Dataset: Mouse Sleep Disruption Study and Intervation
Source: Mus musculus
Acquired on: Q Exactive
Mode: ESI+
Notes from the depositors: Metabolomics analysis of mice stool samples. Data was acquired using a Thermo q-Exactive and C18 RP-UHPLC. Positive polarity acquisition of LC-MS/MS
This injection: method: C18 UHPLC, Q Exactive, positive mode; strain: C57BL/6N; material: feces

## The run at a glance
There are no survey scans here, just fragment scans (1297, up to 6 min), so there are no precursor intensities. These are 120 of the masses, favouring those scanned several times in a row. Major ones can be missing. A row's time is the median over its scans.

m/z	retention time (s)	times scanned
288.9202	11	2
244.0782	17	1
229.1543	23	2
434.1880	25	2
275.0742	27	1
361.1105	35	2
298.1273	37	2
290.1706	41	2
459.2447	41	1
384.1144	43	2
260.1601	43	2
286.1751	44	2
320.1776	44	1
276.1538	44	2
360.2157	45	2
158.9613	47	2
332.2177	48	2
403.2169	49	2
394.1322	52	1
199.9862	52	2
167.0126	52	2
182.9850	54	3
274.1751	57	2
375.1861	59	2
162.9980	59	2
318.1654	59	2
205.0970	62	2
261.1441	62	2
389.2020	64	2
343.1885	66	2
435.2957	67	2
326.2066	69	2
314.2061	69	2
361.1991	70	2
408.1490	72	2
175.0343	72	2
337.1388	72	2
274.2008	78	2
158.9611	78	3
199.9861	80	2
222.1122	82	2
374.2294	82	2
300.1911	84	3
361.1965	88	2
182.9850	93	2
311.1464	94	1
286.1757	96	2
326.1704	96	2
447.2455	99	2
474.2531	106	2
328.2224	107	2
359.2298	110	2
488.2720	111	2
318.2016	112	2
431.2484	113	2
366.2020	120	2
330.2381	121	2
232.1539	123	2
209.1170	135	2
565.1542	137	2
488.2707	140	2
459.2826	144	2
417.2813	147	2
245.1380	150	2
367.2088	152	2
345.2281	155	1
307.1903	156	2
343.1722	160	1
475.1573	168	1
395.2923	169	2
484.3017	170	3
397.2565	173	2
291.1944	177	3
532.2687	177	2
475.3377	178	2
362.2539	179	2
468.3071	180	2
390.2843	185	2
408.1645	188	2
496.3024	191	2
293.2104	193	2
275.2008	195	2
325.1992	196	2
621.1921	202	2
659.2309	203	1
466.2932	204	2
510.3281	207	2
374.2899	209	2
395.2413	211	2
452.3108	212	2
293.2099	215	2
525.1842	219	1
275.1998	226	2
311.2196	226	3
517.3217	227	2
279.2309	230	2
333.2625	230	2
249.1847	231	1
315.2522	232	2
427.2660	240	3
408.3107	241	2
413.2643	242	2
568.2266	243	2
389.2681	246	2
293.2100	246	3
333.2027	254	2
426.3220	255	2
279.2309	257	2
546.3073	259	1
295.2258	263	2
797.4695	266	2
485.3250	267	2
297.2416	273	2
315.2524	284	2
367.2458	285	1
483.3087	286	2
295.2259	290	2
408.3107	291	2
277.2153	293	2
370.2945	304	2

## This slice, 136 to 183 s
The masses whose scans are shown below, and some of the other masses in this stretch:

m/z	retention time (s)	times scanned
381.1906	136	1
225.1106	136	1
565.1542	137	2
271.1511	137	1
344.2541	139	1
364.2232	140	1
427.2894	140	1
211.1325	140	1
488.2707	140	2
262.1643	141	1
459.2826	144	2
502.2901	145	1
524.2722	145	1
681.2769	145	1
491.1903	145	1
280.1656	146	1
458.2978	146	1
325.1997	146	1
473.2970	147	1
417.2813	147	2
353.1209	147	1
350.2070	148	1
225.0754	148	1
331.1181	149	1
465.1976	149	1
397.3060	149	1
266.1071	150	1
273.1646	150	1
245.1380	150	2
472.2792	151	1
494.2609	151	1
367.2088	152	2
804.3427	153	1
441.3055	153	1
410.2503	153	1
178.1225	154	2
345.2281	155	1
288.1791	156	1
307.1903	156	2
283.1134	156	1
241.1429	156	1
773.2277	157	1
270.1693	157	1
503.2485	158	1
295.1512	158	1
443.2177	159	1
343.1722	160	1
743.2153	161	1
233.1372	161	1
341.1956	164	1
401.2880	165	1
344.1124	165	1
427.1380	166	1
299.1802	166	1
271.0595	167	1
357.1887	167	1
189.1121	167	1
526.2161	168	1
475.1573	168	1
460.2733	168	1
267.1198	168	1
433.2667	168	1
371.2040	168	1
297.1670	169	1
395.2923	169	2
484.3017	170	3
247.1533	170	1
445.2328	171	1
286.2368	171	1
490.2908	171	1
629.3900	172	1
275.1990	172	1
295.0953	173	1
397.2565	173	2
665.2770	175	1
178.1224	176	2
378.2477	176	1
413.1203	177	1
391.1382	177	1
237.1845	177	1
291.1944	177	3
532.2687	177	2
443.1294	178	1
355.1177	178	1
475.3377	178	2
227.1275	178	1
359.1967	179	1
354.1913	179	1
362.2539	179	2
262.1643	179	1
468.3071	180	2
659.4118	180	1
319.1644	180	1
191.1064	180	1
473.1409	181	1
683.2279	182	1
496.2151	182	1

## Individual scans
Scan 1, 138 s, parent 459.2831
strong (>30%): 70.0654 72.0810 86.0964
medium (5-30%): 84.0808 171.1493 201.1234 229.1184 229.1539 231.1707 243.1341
Best ion formula, uncertain: C21H39N4O7+. Confidence 0.70.
Peaks: 243.1341 = C11H19N2O4+; 231.1707 = C11H23N2O3+; 229.1539 = C11H21N2O3+; 229.1184 = C10H17N2O4+; 201.1234 = C9H17N2O3+; 171.1493 = C9H19N2O+; 86.0964 = C5H12N+; 84.0808 = C5H10N+; 72.0810 = C4H10N+; 70.0654 = C4H8N+

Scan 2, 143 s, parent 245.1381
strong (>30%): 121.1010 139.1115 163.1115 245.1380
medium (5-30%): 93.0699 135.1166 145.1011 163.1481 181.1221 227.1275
Ion formula C12H21O5+; adduct and structure open. Confidence 1.00.
Peaks: 245.1380 = C12H21O5+ (precursor); 227.1275 = C12H19O4+ (H2O lost); 181.1221 = C11H17O2+ (CH2O2 + H2O lost); 163.1115 = C11H15O+; 145.1011 = C11H13+; 139.1115 = C9H15O+; 135.1166 = C10H15+; 121.1010 = C9H13+; 93.0699 = C7H9+

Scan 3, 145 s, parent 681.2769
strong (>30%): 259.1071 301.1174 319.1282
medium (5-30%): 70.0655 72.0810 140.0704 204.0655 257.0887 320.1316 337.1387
Small ions: 72.0810 C4H10N+, 70.0655 C4H8N+.

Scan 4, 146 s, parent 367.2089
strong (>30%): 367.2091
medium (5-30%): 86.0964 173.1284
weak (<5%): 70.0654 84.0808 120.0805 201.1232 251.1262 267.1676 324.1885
Small ions: 120.0805 C8H10N+, 86.0964 C5H12N+, 84.0808 C5H10N+, 70.0654 C4H8N+.

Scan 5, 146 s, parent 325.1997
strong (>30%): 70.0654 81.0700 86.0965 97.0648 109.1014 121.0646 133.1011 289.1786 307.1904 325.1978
Mass differences fit H2O to 307.1904, 2 H2O to 289.1786. Small ions: 133.1011 C10H13+, 109.1014 C8H13+, 86.0965 C5H12N+, 81.0700 C6H9+, 70.0654 C4H8N+.

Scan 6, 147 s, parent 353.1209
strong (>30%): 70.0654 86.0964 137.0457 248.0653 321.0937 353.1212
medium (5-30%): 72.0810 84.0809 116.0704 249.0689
Mass differences fit CH4O to 321.0937. Small ions: 116.0704 C5H10NO2+, 86.0964 C5H12N+, 84.0809 C5H10N+, 72.0810 C4H10N+, 70.0654 C4H8N+.

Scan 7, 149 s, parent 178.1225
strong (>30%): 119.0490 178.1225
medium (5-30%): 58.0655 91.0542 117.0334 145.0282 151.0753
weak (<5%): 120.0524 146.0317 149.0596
Ion C11H16NO+, likely [M]+ of C11H16NO; structure open. This scan alone may not settle the call. Confidence 0.77.
Structure candidates for C11H16NO [M]+, most likely first: (3-formylphenyl)methyl-trimethylazanium, C[N+](C)(C)Cc1cccc(C=O)c1, p=0.23; trimethyl(phenacyl)azanium, C[N+](C)(C)CC(=O)c1ccccc1, p=0.13; (2-formylphenyl)methyl-trimethylazanium, C[N+](C)(C)Cc1ccccc1C=O, p=0.08; (4-formylphenyl)methyl-trimethylazanium, C[N+](C)(C)Cc1ccc(C=O)cc1, p=0.03; not listed, p=0.53
Peaks: 178.1225 = C11H16NO+ (precursor); 119.0490 = C8H7O+ (C3H9N lost); 91.0542 = C7H7+ (C4H9NO lost); 58.0655 = C3H8N+

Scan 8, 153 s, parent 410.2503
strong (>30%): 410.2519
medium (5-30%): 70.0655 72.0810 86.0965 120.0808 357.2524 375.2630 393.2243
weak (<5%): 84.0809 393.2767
Mass differences fit NH3 to 393.2243. Small ions: 120.0808 C8H10N+, 86.0965 C5H12N+, 84.0809 C5H10N+, 72.0810 C4H10N+, 70.0655 C4H8N+. Tentative formulas, best first: C20H37NNaO6+, score 0.10.

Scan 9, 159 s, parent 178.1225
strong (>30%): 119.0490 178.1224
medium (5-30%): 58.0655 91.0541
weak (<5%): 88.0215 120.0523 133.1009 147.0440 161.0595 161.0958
Ion formula C11H16NO+; adduct and structure open. Confidence 1.00.
Structure candidates for C11H16NO [M]+, most likely first: (3-formylphenyl)methyl-trimethylazanium, C[N+](C)(C)Cc1cccc(C=O)c1, p=0.34; (2-formylphenyl)methyl-trimethylazanium, C[N+](C)(C)Cc1ccccc1C=O, p=0.27; trimethyl(phenacyl)azanium, C[N+](C)(C)CC(=O)c1ccccc1, p=0.16; (4-formylphenyl)methyl-trimethylazanium, C[N+](C)(C)Cc1ccc(C=O)cc1, p=0.04; not listed, p=0.19
Peaks: 178.1224 = C11H16NO+ (precursor); 161.0958 = C11H13O+ (NH3 lost); 133.1009 = C10H13+ (CH3NO lost); 119.0490 = C8H7O+ (C3H9N lost); 91.0541 = C7H7+ (C4H9NO lost); 58.0655 = C3H8N+

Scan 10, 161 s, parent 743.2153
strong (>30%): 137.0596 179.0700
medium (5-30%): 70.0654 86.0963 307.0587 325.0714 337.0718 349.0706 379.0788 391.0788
Small ions: 86.0963 C5H12N+, 70.0654 C4H8N+.

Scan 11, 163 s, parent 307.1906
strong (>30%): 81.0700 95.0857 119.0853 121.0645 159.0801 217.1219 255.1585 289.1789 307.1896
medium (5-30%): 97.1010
Ion formula C18H27O4+; adduct and structure open. Confidence 0.92.
Peaks: 307.1896 = C18H27O4+ (precursor); 289.1789 = C18H25O3+ (H2O lost); 255.1585 = C14H23O4+ (C4H4 lost); 217.1219 = C14H17O2+ (C4H10O2 lost); 159.0801 = C11H11O+; 121.0645 = C8H9O+; 119.0853 = C9H11+; 97.1010 = C7H13+; 95.0857 = C7H11+; 81.0700 = C6H9+

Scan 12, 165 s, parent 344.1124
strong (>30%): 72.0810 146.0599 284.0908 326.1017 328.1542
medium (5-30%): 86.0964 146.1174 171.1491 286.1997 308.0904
Mass differences fit H2O to 326.1017, 2 H2O to 308.0904, C2H4O2 to 284.0908. Small ions: 86.0964 C5H12N+, 72.0810 C4H10N+.

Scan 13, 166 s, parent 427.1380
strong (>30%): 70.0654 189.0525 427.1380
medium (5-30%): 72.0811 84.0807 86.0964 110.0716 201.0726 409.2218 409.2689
Small ions: 86.0964 C5H12N+, 84.0807 C5H10N+, 72.0811 C4H10N+, 70.0654 C4H8N+.

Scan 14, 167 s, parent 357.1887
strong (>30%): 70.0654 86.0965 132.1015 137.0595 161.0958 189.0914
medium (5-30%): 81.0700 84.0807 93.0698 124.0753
Small ions: 93.0698 C7H9+, 86.0965 C5H12N+, 84.0807 C5H10N+, 81.0700 C6H9+, 70.0654 C4H8N+.

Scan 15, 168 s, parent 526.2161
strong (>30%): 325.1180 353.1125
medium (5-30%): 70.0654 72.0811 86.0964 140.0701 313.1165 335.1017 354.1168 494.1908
Best ion formula, uncertain: C27H32N3O8+. Confidence 0.53.
Peaks: 494.1908 = C26H28N3O7+ (CH4O lost); 353.1125 = C19H17N2O5+; 335.1017 = C19H15N2O4+; 325.1180 = C18H17N2O4+; 313.1165 = C17H17N2O4+; 140.0701 = C7H10NO2+; 86.0964 = C5H12N+; 72.0811 = C4H10N+; 70.0654 = C4H8N+

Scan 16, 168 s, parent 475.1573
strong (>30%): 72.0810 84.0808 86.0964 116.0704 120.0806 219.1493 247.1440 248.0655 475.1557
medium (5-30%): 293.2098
Small ions: 120.0806 C8H10N+, 116.0704 C5H10NO2+, 86.0964 C5H12N+, 84.0808 C5H10N+, 72.0810 C4H10N+.

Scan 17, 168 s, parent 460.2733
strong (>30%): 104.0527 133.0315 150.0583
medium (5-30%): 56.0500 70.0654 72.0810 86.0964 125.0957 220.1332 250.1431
Best ion formula, uncertain: C23H42NO6S+. This scan alone may not settle the call. Confidence 0.73.
Peaks: 250.1431 = C14H20NO3+; 220.1332 = C13H18NO2+; 150.0583 = C5H12NO2S+; 133.0315 = C5H9O2S+; 125.0957 = C8H13O+; 104.0527 = C4H10NS+; 86.0964 = C5H12N+; 72.0810 = C4H10N+; 70.0654 = C4H8N+; 56.0500 = C3H6N+

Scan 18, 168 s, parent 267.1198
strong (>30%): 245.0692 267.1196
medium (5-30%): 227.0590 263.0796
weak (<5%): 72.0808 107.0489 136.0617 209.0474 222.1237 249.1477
Best ion formula, uncertain: C12H20NaO5+. The call may need more than this one scan.

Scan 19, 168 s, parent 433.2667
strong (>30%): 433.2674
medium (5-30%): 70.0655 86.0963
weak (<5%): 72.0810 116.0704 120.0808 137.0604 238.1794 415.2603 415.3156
Best ion formula, uncertain: C24H37N2O5+. This scan alone may not settle the call. Confidence 0.72.
Peaks: 433.2674 = C24H37N2O5+ (precursor); 415.2603 = C24H35N2O4+ (H2O lost); 238.1794 = C14H24NO2+; 137.0604 = C8H9O2+; 120.0808 = C8H10N+; 116.0704 = C5H10NO2+; 86.0963 = C5H12N+; 72.0810 = C4H10N+; 70.0655 = C4H8N+

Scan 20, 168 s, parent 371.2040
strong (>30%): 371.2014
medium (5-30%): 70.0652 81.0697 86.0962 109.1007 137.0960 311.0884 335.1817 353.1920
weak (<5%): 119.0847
Mass differences fit H2O to 353.1920, 2 H2O to 335.1817. Small ions: 109.1007 C8H13+, 86.0962 C5H12N+, 81.0697 C6H9+, 70.0652 C4H8N+.

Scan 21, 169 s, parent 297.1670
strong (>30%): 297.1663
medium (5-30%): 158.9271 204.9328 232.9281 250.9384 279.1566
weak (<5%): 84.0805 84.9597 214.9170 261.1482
Mass differences fit H2O to 279.1566. Small ions: 84.0805 C5H10N+.

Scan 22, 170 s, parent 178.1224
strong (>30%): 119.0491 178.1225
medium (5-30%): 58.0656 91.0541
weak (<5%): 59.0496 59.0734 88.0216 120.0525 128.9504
Ion formula C11H16NO+; adduct and structure open. Confidence 1.00.
Structure candidates for C11H16NO [M]+, most likely first: (3-formylphenyl)methyl-trimethylazanium, C[N+](C)(C)Cc1cccc(C=O)c1, p=0.34; (2-formylphenyl)methyl-trimethylazanium, C[N+](C)(C)Cc1ccccc1C=O, p=0.27; trimethyl(phenacyl)azanium, C[N+](C)(C)CC(=O)c1ccccc1, p=0.16; (4-formylphenyl)methyl-trimethylazanium, C[N+](C)(C)Cc1ccc(C=O)cc1, p=0.04; not listed, p=0.19
Peaks: 178.1225 = C11H16NO+ (precursor); 119.0491 = C8H7O+ (C3H9N lost); 91.0541 = C7H7+ (C4H9NO lost); 59.0496 = C3H7O+; 58.0656 = C3H8N+

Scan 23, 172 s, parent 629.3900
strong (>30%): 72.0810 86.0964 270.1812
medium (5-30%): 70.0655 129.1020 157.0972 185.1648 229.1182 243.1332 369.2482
Ion C29H53N6O9+, likely [M+H]+ of C29H52N6O9; structure open. Confidence 0.99.
Peaks: 270.1812 = C13H24N3O3+; 185.1648 = C10H21N2O+; 157.0972 = C7H13N2O2+; 129.1020 = C6H13N2O+; 86.0964 = C5H12N+; 72.0810 = C4H10N+; 70.0655 = C4H8N+

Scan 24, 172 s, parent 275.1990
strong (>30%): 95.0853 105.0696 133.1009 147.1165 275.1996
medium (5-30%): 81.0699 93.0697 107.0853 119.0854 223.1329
Level 4: C18H27O2+.
Peaks: 275.1996 = C18H27O2+ (precursor); 147.1165 = C11H15+; 133.1009 = C10H13+; 119.0854 = C9H11+; 107.0853 = C8H11+; 105.0696 = C8H9+; 95.0853 = C7H11+; 93.0697 = C7H9+; 81.0699 = C6H9+

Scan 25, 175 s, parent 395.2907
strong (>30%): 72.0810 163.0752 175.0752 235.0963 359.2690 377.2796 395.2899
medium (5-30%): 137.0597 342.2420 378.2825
Ion C22H39N2O4+, likely [M+H]+ of C22H38N2O4; structure open. Confidence 0.94.
Peaks: 395.2899 = C22H39N2O4+ (precursor); 377.2796 = C22H37N2O3+ (H2O lost); 359.2690 = C22H35N2O2+ (2 H2O lost); 342.2420 = C22H32NO2+ (2 H2O + NH3 lost); 175.0752 = C11H11O2+; 163.0752 = C10H11O2+; 137.0597 = C8H9O2+; 72.0810 = C4H10N+

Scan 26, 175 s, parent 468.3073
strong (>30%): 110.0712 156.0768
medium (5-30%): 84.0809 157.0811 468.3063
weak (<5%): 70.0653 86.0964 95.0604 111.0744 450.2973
Ion C24H42N3O6+, likely [M+H]+ of C24H41N3O6; structure open. Confidence 0.95. Likely class: Carboxylic acids and derivatives.
Peaks: 468.3063 = C24H42N3O6+ (precursor); 156.0768 = C6H10N3O2+; 110.0712 = C5H8N3+; 95.0604 = C5H7N2+; 84.0809 = C5H10N+

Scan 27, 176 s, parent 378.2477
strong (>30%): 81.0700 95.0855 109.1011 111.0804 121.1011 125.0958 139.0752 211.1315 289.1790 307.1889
Ion formula C18H36NO7+; adduct and structure open. Confidence 0.98.
Peaks: 307.1889 = C18H27O4+; 289.1790 = C18H25O3+; 139.0752 = C8H11O2+; 125.0958 = C8H13O+; 121.1011 = C9H13+; 111.0804 = C7H11O+; 109.1011 = C8H13+; 95.0855 = C7H11+; 81.0700 = C6H9+

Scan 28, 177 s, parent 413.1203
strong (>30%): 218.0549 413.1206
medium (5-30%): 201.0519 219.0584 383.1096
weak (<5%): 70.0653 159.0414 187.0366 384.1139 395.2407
Ion formula C20H22NaO8+; adduct and structure open. Confidence 0.94.
Peaks: 413.1206 = C20H22NaO8+ (precursor); 383.1096 = C19H20NaO7+ (CH2O lost); 218.0549 = C10H11NaO4+•; 201.0519 = C10H10NaO3+; 187.0366 = C9H8NaO3+; 159.0414 = C8H8NaO2+

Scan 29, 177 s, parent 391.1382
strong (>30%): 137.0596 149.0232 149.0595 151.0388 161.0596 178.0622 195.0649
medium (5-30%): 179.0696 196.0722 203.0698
Ion formula C20H23O8+; adduct and structure open. Confidence 1.00.
Peaks: 203.0698 = C12H11O3+; 196.0722 = C10H12O4+•; 195.0649 = C10H11O4+; 179.0696 = C10H11O3+; 178.0622 = C10H10O3+•; 161.0596 = C10H9O2+; 151.0388 = C8H7O3+; 149.0595 = C9H9O2+; 149.0232 = C8H5O3+; 137.0596 = C8H9O2+

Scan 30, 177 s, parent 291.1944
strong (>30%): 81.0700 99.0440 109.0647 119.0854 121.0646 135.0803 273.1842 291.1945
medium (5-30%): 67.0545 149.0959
Ion formula C18H27O3+; adduct and structure open. Confidence 1.00.
Peaks: 291.1945 = C18H27O3+ (precursor); 273.1842 = C18H25O2+ (H2O lost); 149.0959 = C10H13O+; 135.0803 = C9H11O+; 121.0646 = C8H9O+; 119.0854 = C9H11+; 109.0647 = C7H9O+; 99.0440 = C5H7O2+; 81.0700 = C6H9+; 67.0545 = C5H7+

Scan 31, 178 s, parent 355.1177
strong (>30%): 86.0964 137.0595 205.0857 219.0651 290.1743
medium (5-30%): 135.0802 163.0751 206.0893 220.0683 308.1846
Small ions: 86.0964 C5H12N+.

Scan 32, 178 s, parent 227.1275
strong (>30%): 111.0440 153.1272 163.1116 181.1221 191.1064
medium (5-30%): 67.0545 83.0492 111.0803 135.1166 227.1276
Ion formula C12H19O4+; adduct and structure open. May be an in-source fragment. Confidence 1.00.
Peaks: 227.1276 = C12H19O4+ (precursor); 191.1064 = C12H15O2+ (2 H2O lost); 181.1221 = C11H17O2+ (CH2O2 lost); 163.1116 = C11H15O+ (CH2O2 + H2O lost); 153.1272 = C10H17O+ (C2H2O3 lost); 135.1166 = C10H15+ (C2H4O4 lost); 111.0803 = C7H11O+; 111.0440 = C6H7O2+; 83.0492 = C5H7O+; 67.0545 = C5H7+

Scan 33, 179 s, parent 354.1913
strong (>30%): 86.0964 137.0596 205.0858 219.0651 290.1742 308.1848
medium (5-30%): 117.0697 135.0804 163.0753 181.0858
Ion C18H28NO6+, likely [M+H]+ of C18H27NO6; structure open. Confidence 0.93.
Structure candidates for C18H27NO6 [M+H]+, most likely first: CCC(C)C(NC(=O)CC1CCC(=O)C1CC=CCC(=O)O)C(=O)O, p=0.48; not listed, p=0.52
Peaks: 308.1848 = C17H26NO4+ (CH2O2 lost); 290.1742 = C17H24NO3+ (CH2O2 + H2O lost); 205.0858 = C12H13O3+; 181.0858 = C10H13O3+; 163.0753 = C10H11O2+; 137.0596 = C8H9O2+; 135.0804 = C9H11O+; 117.0697 = C9H9+; 86.0964 = C5H12N+

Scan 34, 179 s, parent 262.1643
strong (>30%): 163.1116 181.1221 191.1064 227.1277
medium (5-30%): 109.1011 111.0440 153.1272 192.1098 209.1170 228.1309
Ion C12H24NO5+, likely [M+NH4]+ of C12H20O5; structure open. Confidence 0.99.
Peaks: 227.1277 = C12H19O4+ (H2O + NH3 lost); 209.1170 = C12H17O3+ (2 H2O + NH3 lost); 191.1064 = C12H15O2+; 181.1221 = C11H17O2+; 163.1116 = C11H15O+; 153.1272 = C10H17O+; 111.0440 = C6H7O2+; 109.1011 = C8H13+

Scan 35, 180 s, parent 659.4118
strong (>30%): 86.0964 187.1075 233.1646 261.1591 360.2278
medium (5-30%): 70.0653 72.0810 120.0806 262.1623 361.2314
Ion C34H55N6O7+, likely [M+H]+ of C34H54N6O7; structure open. Confidence 0.98.
Peaks: 360.2278 = C20H30N3O3+; 261.1591 = C15H21N2O2+; 233.1646 = C14H21N2O+; 187.1075 = C8H15N2O3+; 120.0806 = C8H10N+; 86.0964 = C5H12N+; 72.0810 = C4H10N+; 70.0653 = C4H8N+

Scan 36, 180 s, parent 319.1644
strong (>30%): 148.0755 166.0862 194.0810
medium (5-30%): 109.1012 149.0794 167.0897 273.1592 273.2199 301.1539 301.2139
Ion C17H23N2O4+, likely [M+H]+ of C17H22N2O4; structure open. Confidence 0.91.
Peaks: 301.1539 = C17H21N2O3+ (H2O lost); 273.1592 = C16H21N2O2+ (CH2O2 lost); 194.0810 = C10H12NO3+; 166.0862 = C9H12NO2+; 148.0755 = C9H10NO+; 109.1012 = C8H13+

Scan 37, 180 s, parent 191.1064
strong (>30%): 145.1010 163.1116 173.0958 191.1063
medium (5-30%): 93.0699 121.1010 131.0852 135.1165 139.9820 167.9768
Ion formula C12H15O2+; adduct and structure open. Confidence 1.00.
Peaks: 191.1063 = C12H15O2+ (precursor); 173.0958 = C12H13O+ (H2O lost); 163.1116 = C11H15O+ (CO lost); 145.1010 = C11H13+ (CH2O2 lost); 135.1165 = C10H15+ (C2O2 lost); 131.0852 = C10H11+ (C2H4O2 lost); 121.1010 = C9H13+ (C3H2O2 lost); 93.0699 = C7H9+ (C5H6O2 lost)

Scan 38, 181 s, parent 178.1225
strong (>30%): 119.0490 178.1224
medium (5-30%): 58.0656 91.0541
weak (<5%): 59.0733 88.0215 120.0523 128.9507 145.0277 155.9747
Ion formula C11H16NO+; adduct and structure open. Confidence 1.00.
Structure candidates for C11H16NO [M]+, most likely first: (3-formylphenyl)methyl-trimethylazanium, C[N+](C)(C)Cc1cccc(C=O)c1, p=0.34; (2-formylphenyl)methyl-trimethylazanium, C[N+](C)(C)Cc1ccccc1C=O, p=0.27; trimethyl(phenacyl)azanium, C[N+](C)(C)CC(=O)c1ccccc1, p=0.16; (4-formylphenyl)methyl-trimethylazanium, C[N+](C)(C)Cc1ccc(C=O)cc1, p=0.04; not listed, p=0.19
Peaks: 178.1224 = C11H16NO+ (precursor); 119.0490 = C8H7O+ (C3H9N lost); 91.0541 = C7H7+ (C4H9NO lost); 58.0656 = C3H8N+

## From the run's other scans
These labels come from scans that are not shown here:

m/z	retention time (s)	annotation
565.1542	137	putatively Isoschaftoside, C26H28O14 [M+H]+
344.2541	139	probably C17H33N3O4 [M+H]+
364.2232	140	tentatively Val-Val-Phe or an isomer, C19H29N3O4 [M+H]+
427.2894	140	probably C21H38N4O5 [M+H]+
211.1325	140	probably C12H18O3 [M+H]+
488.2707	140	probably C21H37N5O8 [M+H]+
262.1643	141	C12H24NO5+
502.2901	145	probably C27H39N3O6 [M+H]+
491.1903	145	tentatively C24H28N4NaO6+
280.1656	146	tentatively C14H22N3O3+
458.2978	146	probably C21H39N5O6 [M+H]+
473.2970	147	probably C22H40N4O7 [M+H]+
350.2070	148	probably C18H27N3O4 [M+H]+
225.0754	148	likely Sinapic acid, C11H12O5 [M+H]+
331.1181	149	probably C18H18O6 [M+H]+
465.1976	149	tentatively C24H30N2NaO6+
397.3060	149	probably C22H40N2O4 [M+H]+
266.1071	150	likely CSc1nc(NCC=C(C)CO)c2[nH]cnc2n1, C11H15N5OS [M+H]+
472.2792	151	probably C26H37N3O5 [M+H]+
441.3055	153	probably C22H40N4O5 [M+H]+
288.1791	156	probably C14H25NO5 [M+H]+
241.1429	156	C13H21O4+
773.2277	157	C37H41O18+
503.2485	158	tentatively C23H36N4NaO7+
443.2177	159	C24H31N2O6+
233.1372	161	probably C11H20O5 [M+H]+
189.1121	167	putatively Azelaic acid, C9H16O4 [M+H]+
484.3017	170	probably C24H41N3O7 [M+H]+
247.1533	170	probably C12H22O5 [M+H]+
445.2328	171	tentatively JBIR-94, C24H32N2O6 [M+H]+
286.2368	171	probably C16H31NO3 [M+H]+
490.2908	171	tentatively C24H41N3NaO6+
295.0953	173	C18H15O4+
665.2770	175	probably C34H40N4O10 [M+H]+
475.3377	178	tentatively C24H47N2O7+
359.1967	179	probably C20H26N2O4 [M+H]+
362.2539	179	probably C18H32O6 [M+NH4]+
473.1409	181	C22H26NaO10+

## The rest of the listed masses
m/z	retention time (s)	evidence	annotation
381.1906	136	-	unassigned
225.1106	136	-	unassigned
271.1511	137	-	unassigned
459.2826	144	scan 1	tentatively C21H39N4O7+
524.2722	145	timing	probably [M+Na]+ of the molecule that gives 502.2901 (C27H39N3O6)
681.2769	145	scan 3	unassigned
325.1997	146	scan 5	unassigned
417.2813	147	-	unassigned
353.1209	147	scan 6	unassigned
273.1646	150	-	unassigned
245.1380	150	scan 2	C12H21O5+
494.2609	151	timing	probably [M+Na]+ of the molecule that gives 472.2792 (C26H37N3O5)
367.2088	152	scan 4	unassigned
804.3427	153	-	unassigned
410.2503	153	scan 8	unassigned
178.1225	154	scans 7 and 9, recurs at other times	probably C11H16NO [M]+ (perhaps background, or a peak's tail)
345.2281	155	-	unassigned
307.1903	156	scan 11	C18H27O4+
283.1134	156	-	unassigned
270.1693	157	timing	probably [M+H-H2O]+ of the molecule that gives 288.1791 (C14H25NO5)
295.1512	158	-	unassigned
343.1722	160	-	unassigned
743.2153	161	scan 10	unassigned
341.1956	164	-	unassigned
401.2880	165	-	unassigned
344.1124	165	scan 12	unassigned
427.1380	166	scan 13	unassigned
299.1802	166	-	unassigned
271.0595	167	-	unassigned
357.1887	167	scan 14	unassigned
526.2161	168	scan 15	tentatively C27H32N3O8+
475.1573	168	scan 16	unassigned
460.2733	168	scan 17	tentatively C23H42NO6S+
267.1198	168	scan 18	tentatively C12H20NaO5+
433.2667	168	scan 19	tentatively C24H37N2O5+
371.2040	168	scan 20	unassigned
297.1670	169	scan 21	unassigned
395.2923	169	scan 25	probably C22H38N2O4 [M+H]+
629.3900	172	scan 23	probably C29H52N6O9 [M+H]+
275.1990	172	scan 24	C18H27O2+
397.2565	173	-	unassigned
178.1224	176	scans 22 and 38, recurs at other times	C11H16NO+ (perhaps background, or a peak's tail)
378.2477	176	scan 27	C18H36NO7+
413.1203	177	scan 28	C20H22NaO8+
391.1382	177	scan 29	C20H23O8+
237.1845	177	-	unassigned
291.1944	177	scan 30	C18H27O3+
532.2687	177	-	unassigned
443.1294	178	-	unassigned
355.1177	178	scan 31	unassigned
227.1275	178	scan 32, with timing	probably [M+H-H2O]+ of the molecule that gives 262.1643 (C12H20O5)
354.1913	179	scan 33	probably C18H27NO6 [M+H]+
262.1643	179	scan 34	probably C12H20O5 [M+NH4]+
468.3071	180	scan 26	probably C24H41N3O6 [M+H]+
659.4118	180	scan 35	probably C34H54N6O7 [M+H]+
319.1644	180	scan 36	probably C17H22N2O4 [M+H]+
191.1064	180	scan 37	C12H15O2+
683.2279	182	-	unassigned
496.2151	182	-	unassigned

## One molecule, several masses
- At 145 s, 2 masses probably come from one molecule, C27H39N3O6: 502.2901 [M+H]+ and 524.2722 [M+Na]+.
- At 151 s, 2 masses probably come from one molecule, C26H37N3O5: 472.2792 [M+H]+ and 494.2609 [M+Na]+.
- At 156 s, 2 masses probably come from one molecule, C14H25NO5: 288.1791 [M+H]+ and 270.1693 [M+H-H2O]+.
- At 179 s, 2 masses probably come from one molecule, C12H20O5: 262.1643 [M+NH4]+ and 227.1275 [M+H-H2O]+.